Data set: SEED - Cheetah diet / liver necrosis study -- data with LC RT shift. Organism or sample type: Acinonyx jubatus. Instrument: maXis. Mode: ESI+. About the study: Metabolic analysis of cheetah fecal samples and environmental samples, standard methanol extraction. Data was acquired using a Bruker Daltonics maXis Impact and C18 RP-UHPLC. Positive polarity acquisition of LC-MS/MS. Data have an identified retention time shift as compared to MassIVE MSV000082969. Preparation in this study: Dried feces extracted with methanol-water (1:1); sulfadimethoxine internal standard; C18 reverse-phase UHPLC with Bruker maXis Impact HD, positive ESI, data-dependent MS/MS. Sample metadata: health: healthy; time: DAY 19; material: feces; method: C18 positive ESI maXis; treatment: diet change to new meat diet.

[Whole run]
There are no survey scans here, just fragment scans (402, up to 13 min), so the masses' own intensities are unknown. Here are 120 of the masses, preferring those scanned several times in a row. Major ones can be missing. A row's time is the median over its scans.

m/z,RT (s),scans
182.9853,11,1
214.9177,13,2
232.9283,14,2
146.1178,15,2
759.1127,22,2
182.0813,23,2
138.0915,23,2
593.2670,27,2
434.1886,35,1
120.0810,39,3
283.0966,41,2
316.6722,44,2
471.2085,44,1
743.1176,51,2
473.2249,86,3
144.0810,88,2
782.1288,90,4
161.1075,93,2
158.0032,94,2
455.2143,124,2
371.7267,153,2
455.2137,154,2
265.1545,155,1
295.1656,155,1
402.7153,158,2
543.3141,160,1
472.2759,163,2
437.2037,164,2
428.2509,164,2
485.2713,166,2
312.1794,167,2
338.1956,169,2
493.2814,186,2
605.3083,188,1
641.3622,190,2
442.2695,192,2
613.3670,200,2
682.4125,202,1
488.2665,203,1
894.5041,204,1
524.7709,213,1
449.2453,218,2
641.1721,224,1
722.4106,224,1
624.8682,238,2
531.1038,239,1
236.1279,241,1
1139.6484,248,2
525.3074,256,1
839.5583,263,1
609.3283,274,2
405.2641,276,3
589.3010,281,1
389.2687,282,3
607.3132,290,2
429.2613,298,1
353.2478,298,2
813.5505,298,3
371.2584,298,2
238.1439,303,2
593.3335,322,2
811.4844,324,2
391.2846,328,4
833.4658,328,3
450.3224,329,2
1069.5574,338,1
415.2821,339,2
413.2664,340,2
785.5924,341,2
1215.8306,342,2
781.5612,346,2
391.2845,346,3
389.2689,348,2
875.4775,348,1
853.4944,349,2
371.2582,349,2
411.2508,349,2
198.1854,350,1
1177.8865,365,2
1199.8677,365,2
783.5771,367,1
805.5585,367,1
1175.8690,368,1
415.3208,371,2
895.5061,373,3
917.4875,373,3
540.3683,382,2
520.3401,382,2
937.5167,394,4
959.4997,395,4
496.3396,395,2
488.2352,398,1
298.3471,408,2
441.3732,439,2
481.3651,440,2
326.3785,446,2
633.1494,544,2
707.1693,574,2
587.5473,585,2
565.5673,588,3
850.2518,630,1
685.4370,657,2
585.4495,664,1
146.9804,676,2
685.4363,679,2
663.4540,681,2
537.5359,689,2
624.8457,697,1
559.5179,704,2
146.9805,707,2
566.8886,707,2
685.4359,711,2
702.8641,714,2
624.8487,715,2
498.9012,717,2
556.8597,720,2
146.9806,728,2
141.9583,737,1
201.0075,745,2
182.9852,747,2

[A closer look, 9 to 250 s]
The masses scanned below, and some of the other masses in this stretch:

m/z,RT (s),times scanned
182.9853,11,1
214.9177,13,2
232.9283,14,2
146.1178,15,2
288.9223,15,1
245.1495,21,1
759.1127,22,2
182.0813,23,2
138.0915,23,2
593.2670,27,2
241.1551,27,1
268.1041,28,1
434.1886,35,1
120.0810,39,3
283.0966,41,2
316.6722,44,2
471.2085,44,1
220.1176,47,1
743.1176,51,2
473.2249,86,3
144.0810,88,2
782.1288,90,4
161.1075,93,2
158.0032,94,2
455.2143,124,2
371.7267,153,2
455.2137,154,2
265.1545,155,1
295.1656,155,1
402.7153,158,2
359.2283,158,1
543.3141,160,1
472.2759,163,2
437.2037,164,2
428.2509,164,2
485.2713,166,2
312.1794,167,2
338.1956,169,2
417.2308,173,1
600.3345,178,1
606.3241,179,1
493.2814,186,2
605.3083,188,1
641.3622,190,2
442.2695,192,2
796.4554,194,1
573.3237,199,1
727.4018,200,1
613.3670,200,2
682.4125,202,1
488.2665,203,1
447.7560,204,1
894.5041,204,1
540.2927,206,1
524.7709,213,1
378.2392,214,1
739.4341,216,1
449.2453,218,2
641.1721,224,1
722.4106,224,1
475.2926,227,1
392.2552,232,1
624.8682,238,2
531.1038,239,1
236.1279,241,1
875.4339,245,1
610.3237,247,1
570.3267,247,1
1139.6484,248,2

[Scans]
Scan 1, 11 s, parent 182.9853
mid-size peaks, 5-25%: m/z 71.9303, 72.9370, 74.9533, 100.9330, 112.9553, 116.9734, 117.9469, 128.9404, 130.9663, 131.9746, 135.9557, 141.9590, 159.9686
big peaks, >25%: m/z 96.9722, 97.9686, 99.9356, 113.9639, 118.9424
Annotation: Likely inorganic or metal-containing ion.

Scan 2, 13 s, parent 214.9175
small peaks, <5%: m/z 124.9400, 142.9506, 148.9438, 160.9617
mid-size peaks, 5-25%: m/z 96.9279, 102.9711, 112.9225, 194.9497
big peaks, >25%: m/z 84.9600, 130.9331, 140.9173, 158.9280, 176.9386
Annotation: Likely inorganic or metal-containing ion.

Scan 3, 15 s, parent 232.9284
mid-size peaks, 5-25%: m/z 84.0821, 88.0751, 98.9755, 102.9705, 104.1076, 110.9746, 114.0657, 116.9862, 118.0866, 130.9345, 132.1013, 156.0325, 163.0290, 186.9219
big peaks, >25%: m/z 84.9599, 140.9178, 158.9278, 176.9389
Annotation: Likely inorganic or metal-containing ion.

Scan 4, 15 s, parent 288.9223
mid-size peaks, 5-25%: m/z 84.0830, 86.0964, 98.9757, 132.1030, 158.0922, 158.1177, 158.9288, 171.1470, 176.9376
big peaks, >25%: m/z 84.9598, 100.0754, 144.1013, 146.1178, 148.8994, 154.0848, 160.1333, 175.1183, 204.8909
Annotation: By mass alone: 86.0964 C5H12N+. Commonly read as 86.0964 (leucine or isoleucine immonium), though other structures fit.

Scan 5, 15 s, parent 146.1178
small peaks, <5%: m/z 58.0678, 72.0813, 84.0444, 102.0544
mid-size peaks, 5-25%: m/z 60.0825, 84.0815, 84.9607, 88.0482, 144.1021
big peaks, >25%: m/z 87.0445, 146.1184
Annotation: Tentatively Acetylcholine, CC(=O)OCC[N+](C)(C)C (C7H16NO2, [M]+).
Peaks:
  146.1184 C7H16NO2+ (precursor)
  87.0445 C4H7O2+ (loss of C3H9N)
  84.0815 C5H10N+ (loss of C2H6O2)
Ranked candidates for C7H16NO2 [M]+:
  Acetylcholine, CC(=O)OCC[N+](C)(C)C, p=57%
  Deoxycarnitine, C[N+](C)(C)CCCC(=O)O, p=9%
  none of these, p=34%

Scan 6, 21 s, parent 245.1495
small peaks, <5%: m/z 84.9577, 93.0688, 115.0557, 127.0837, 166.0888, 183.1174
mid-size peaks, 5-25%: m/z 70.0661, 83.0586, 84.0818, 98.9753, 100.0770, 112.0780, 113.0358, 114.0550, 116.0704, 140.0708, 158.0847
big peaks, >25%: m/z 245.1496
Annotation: The ion is C11H21N2O4+. This scan alone may not settle the call.
Peaks:
  245.1496 C11H21N2O4+ (precursor)
  158.0847 C10H10N2+•
  140.0708 C7H10NO2+
  116.0704 C5H10NO2+
  114.0550 C5H8NO2+
  84.0818 C5H10N+
  70.0661 C4H8N+

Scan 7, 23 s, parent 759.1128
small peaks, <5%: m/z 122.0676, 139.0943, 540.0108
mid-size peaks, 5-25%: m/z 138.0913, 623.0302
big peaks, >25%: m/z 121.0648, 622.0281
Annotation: By mass alone: 138.0913 C8H12NO+, 121.0648 C8H9O+.

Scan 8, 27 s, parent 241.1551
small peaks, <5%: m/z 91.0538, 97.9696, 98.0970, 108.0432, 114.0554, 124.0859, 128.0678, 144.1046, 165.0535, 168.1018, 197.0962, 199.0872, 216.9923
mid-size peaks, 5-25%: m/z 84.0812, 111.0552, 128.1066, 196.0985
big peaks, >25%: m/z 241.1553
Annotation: The ion is C12H21N2O3+. This scan alone may not settle the call.

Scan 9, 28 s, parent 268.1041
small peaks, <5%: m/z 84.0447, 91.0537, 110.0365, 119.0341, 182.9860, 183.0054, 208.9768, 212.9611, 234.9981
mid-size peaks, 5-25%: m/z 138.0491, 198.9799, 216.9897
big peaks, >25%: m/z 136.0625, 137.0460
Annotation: Tentatively Adenosine, Nc1ncnc2c1ncn2C1OC(CO)C(O)C1O or a related isomer (C10H13N5O4, [M+H]+). Likely class: Purine nucleosides.
Peaks:
  137.0460 C5H5N4O+
  136.0625 C5H6N5+
  119.0341 C4H7O4+
Ranked candidates for C10H13N5O4 [M+H]+:
  Adenosine, Nc1ncnc2c1ncn2C1OC(CO)C(O)C1O, p=37%
  none of these, p=63%

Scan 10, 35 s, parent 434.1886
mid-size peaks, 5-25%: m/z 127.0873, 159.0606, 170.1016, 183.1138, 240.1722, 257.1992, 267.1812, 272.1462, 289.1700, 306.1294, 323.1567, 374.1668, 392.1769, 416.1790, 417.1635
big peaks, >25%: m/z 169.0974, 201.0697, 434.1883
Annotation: Likely formula C17H31N5O4S2 ([M+H]+, ion C17H32N5O4S2+). Likely class: Carboxylic acids and derivatives.
Peaks:
  434.1883 C17H32N5O4S2+ (precursor)
  417.1635 C17H29N4O4S2+ (loss of NH3)
  416.1790 C17H30N5O3S2+ (loss of H2O)
  374.1668 C15H28N5O2S2+ (loss of C2H4O2)
  323.1567 C12H27N4O2S2+
  289.1700 C12H25N4O2S+
  267.1812 C13H23N4O2+
  183.1138 C9H15N2O2+
  169.0974 C8H13N2O2+
  127.0873 C6H11N2O+

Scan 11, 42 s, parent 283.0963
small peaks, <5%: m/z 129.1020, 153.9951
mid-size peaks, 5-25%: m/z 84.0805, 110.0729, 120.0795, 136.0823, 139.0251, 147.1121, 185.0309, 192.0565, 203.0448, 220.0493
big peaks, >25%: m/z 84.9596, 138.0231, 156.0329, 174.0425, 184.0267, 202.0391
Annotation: Likely calcium adduct ion: CaC11H19N2O4+.

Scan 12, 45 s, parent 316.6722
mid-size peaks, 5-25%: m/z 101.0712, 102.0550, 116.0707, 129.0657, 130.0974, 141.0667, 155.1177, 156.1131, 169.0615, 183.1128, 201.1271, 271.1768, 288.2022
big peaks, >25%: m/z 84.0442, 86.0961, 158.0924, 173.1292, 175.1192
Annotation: By mass alone: 116.0707 C5H10NO2+, 102.0550 C4H8NO2+, 101.0712 C4H9N2O+, 86.0961 C5H12N+, 84.0442 C4H6NO+. Commonly read as 86.0961 (leucine or isoleucine immonium), 84.0442 (glutamate or glutamine fragment), though other structures fit.

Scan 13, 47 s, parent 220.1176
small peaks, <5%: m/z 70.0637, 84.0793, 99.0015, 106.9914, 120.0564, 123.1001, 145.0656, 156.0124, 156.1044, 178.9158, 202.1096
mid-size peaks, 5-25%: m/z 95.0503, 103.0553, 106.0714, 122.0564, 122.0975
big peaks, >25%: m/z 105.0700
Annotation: Ion formula probably C9H18NO5+. This scan alone may not settle the call.
Peaks:
  122.0975 C8H12N+
  105.0700 C8H9+

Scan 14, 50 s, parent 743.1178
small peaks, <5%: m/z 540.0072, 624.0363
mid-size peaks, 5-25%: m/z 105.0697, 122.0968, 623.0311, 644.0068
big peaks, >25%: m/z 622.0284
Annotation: By mass alone: 122.0968 C8H12N+, 105.0697 C8H9+.

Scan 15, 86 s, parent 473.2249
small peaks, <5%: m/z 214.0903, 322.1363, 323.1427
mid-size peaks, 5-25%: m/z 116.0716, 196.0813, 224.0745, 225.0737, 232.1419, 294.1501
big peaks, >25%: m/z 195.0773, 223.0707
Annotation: Candidate ion formulas, none certain: C20H33N4O9+ 0.09.

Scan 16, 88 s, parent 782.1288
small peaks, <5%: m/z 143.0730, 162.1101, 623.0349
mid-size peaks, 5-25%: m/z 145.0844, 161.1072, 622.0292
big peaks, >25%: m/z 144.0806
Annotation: By mass alone: 161.1072 C10H13N2+, 144.0806 C10H10N+.

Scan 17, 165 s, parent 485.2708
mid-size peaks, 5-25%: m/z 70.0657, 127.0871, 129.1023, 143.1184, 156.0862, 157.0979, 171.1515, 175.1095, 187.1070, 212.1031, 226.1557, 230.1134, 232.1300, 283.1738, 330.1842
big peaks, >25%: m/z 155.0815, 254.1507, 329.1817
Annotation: Likely formula C21H36N6O7 ([M+H]+, ion C21H37N6O7+).
Peaks:
  329.1817 C14H25N4O5+
  254.1507 C12H20N3O3+
  232.1300 C9H18N3O4+
  230.1134 C9H16N3O4+
  226.1557 C11H20N3O2+
  212.1031 C9H14N3O3+
  187.1070 C8H15N2O3+
  157.0979 C7H13N2O2+
  155.0815 C7H11N2O2+
  143.1184 C7H15N2O+
  129.1023 C6H13N2O+
  127.0871 C6H11N2O+
  70.0657 C4H8N+

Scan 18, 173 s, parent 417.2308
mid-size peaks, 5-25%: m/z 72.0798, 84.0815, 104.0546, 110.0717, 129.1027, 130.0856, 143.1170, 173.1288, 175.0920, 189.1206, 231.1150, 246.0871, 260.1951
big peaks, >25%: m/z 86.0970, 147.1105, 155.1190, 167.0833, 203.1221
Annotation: By mass alone: 173.1288 C8H17N2O2+, 129.1027 C6H13N2O+, 110.0717 C5H8N3+, 86.0970 C5H12N+, 84.0815 C5H10N+. Commonly read as 110.0717 (histidine immonium), 86.0970 (leucine or isoleucine immonium), though other structures fit.

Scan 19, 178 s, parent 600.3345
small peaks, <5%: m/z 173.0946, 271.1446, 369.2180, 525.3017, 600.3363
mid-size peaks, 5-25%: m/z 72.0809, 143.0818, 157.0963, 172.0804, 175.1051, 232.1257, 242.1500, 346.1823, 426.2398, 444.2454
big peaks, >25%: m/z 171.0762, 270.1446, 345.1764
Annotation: Likely formula C26H45N7O9 ([M+H]+, ion C26H46N7O9+).
Peaks:
  600.3363 C26H46N7O9+ (precursor)
  525.3017 C24H41N6O7+ (loss of C2H5NO2)
  444.2454 C19H34N5O7+
  426.2398 C24H32N3O4+
  345.1764 C14H25N4O6+
  271.1446 C16H19N2O2+
  270.1446 C12H20N3O4+
  242.1500 C11H20N3O3+
  171.0762 C7H11N2O3+
  143.0818 C6H11N2O2+
  72.0809 C4H10N+

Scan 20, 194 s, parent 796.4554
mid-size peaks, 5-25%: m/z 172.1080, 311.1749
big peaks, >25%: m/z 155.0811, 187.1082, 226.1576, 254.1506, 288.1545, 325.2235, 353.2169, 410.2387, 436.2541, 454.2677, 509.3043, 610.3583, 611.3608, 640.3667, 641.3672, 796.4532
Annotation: Ion formula probably C36H62N9O11+.
Peaks:
  796.4532 C36H62N9O11+ (precursor)
  640.3667 C29H50N7O9+
  353.2169 C16H33O8+
  311.1749 C19H23N2O2+
  254.1506 C12H20N3O3+
  187.1082 C8H15N2O3+
  172.1080 C7H14N3O2+
  155.0811 C7H11N2O2+

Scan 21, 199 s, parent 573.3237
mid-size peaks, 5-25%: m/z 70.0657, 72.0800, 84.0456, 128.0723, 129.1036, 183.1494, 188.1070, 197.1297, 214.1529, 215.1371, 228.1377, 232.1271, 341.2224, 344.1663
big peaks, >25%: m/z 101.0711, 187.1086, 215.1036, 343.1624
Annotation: Likely formula C25H44N6O9 ([M+H]+, ion C25H45N6O9+). Likely class: Carboxylic acids and derivatives.
Peaks:
  343.1624 C14H23N4O6+
  228.1377 C15H18NO+
  188.1070 C12H14NO+
  187.1086 C8H15N2O3+
  183.1494 C10H19N2O+
  101.0711 C4H9N2O+
  72.0800 C4H10N+
  70.0657 C4H8N+
Ranked candidates for C25H44N6O9 [M+H]+:
  CC(C)CC(NC(=O)C(CCC(N)=O)NC(=O)C(NC(=O)C(N)CC(=O)O)C(C)C)C(=O)NC(C(=O)O)C(C)C (in silico), p=7%
  CCC(C)C(NC(=O)C(CCC(N)=O)NC(=O)C(NC(=O)C(N)CC(=O)O)C(C)C)C(=O)NC(C(=O)O)C(C)C (in silico), p=4%
  none of these, p=89%

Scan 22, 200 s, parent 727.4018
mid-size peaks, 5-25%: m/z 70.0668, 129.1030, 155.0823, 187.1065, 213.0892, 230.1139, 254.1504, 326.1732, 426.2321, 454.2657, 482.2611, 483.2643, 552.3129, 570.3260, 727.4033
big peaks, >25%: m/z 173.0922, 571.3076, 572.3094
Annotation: By mass alone: 173.0922 C7H13N2O3+, 129.1030 C6H13N2O+.

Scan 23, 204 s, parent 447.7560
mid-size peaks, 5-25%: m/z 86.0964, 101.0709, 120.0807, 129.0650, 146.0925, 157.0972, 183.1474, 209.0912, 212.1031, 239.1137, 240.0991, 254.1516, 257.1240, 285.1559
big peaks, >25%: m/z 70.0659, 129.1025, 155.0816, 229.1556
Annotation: By mass alone: 157.0972 C7H13N2O2+, 155.0816 C7H11N2O2+, 146.0925 C5H12N3O2+, 129.1025 C6H13N2O+, 120.0807 C8H10N+, 101.0709 C4H9N2O+, 86.0964 C5H12N+.

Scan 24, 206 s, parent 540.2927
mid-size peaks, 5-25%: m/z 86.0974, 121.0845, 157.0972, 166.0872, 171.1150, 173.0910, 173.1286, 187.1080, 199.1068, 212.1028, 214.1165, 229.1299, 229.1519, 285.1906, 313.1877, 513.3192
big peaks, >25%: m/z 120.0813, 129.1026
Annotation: By mass alone: 173.1286 C8H17N2O2+, 157.0972 C7H13N2O2+, 129.1026 C6H13N2O+, 120.0813 C8H10N+. Commonly read as 120.0813 (phenylalanine immonium), though other structures fit.

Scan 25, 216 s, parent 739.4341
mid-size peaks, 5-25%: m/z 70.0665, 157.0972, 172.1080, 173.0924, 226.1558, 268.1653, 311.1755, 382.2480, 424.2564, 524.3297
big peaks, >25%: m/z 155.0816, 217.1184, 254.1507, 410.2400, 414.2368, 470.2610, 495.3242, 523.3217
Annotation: By mass alone: 173.0924 C7H13N2O3+, 172.1080 C7H14N3O2+, 157.0972 C7H13N2O2+, 155.0816 C7H11N2O2+.

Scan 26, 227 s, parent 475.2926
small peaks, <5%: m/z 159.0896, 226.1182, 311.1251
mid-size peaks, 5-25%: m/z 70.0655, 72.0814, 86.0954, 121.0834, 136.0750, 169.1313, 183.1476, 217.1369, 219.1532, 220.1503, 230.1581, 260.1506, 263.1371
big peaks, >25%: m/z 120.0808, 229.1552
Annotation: Likely formula C25H38N4O5 ([M+H]+, ion C25H39N4O5+). This scan alone may not settle the call.
Peaks:
  229.1552 C11H21N2O3+
  226.1182 C10H16N3O3+
  136.0750 C8H10NO+
  120.0808 C8H10N+
  72.0814 C4H10N+
  70.0655 C4H8N+
Ranked candidates for C25H38N4O5 [M+H]+:
  CCC(C)C(NC(=O)C1CCCN1C(=O)C(Cc1ccccc1)NC(=O)C(N)C(C)C)C(=O)O (in silico), p=5%
  CCC(C)C(NC(=O)C1CCCN1C(=O)C(NC(=O)C(N)Cc1ccccc1)C(C)C)C(=O)O (in silico), p=5%
  none of these, p=90%

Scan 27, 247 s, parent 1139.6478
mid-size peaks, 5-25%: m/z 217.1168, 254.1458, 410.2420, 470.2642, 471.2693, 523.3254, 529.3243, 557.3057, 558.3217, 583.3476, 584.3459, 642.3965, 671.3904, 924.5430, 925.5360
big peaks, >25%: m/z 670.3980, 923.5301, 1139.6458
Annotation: No annotation.

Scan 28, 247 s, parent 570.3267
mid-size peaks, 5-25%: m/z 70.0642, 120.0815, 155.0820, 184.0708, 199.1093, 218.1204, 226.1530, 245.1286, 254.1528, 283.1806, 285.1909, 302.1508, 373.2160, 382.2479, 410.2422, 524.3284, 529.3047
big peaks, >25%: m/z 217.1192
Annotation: By mass alone: 155.0820 C7H11N2O2+, 120.0815 C8H10N+.

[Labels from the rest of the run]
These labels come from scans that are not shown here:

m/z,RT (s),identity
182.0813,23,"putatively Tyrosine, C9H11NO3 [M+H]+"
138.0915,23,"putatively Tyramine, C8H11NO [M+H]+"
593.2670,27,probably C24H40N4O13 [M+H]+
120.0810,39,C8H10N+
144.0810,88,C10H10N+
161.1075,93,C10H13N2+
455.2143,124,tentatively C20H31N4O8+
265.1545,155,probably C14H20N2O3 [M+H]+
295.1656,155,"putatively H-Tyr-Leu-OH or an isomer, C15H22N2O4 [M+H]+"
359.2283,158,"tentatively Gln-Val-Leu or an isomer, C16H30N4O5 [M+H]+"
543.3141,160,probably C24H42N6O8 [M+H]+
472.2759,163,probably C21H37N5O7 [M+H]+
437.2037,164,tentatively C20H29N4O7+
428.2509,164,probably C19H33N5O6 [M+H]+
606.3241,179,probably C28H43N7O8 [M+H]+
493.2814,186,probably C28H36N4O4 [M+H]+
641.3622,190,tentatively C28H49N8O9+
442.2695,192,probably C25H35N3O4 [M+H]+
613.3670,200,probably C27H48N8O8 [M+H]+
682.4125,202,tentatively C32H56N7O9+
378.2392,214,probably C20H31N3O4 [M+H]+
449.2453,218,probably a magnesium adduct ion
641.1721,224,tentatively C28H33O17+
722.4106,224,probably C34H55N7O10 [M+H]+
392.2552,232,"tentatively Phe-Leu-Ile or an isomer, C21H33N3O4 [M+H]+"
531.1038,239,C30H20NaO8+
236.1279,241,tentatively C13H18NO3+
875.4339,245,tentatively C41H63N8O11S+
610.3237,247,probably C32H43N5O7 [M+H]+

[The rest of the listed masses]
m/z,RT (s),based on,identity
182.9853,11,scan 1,probably an inorganic or metal-containing ion
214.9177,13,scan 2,probably an inorganic or metal-containing ion
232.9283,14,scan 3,probably an inorganic or metal-containing ion
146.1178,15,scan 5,"tentatively Acetylcholine, C7H16NO2 [M]+"
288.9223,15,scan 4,unknown
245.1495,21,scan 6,probably C11H21N2O4+
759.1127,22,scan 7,unknown
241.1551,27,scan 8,probably C12H21N2O3+
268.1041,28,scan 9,"tentatively Adenosine or an isomer, C10H13N5O4 [M+H]+"
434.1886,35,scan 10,probably C17H31N5O4S2 [M+H]+
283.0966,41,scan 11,probably a calcium adduct ion
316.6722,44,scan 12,unknown
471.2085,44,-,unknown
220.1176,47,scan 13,tentatively C9H18NO5+
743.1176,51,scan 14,unknown
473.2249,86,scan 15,unknown
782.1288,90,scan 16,unknown
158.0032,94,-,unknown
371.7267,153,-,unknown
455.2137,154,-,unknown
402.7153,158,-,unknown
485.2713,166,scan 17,probably C21H36N6O7 [M+H]+
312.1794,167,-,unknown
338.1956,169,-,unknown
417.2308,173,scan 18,unknown
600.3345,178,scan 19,probably C26H45N7O9 [M+H]+
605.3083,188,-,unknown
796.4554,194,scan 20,tentatively C36H62N9O11+
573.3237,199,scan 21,probably C25H44N6O9 [M+H]+
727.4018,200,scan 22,unknown
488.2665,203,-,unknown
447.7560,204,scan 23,unknown
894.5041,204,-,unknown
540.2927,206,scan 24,unknown
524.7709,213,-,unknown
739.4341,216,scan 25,unknown
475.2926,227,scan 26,probably C25H38N4O5 [M+H]+
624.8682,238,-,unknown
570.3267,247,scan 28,unknown
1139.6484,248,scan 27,unknown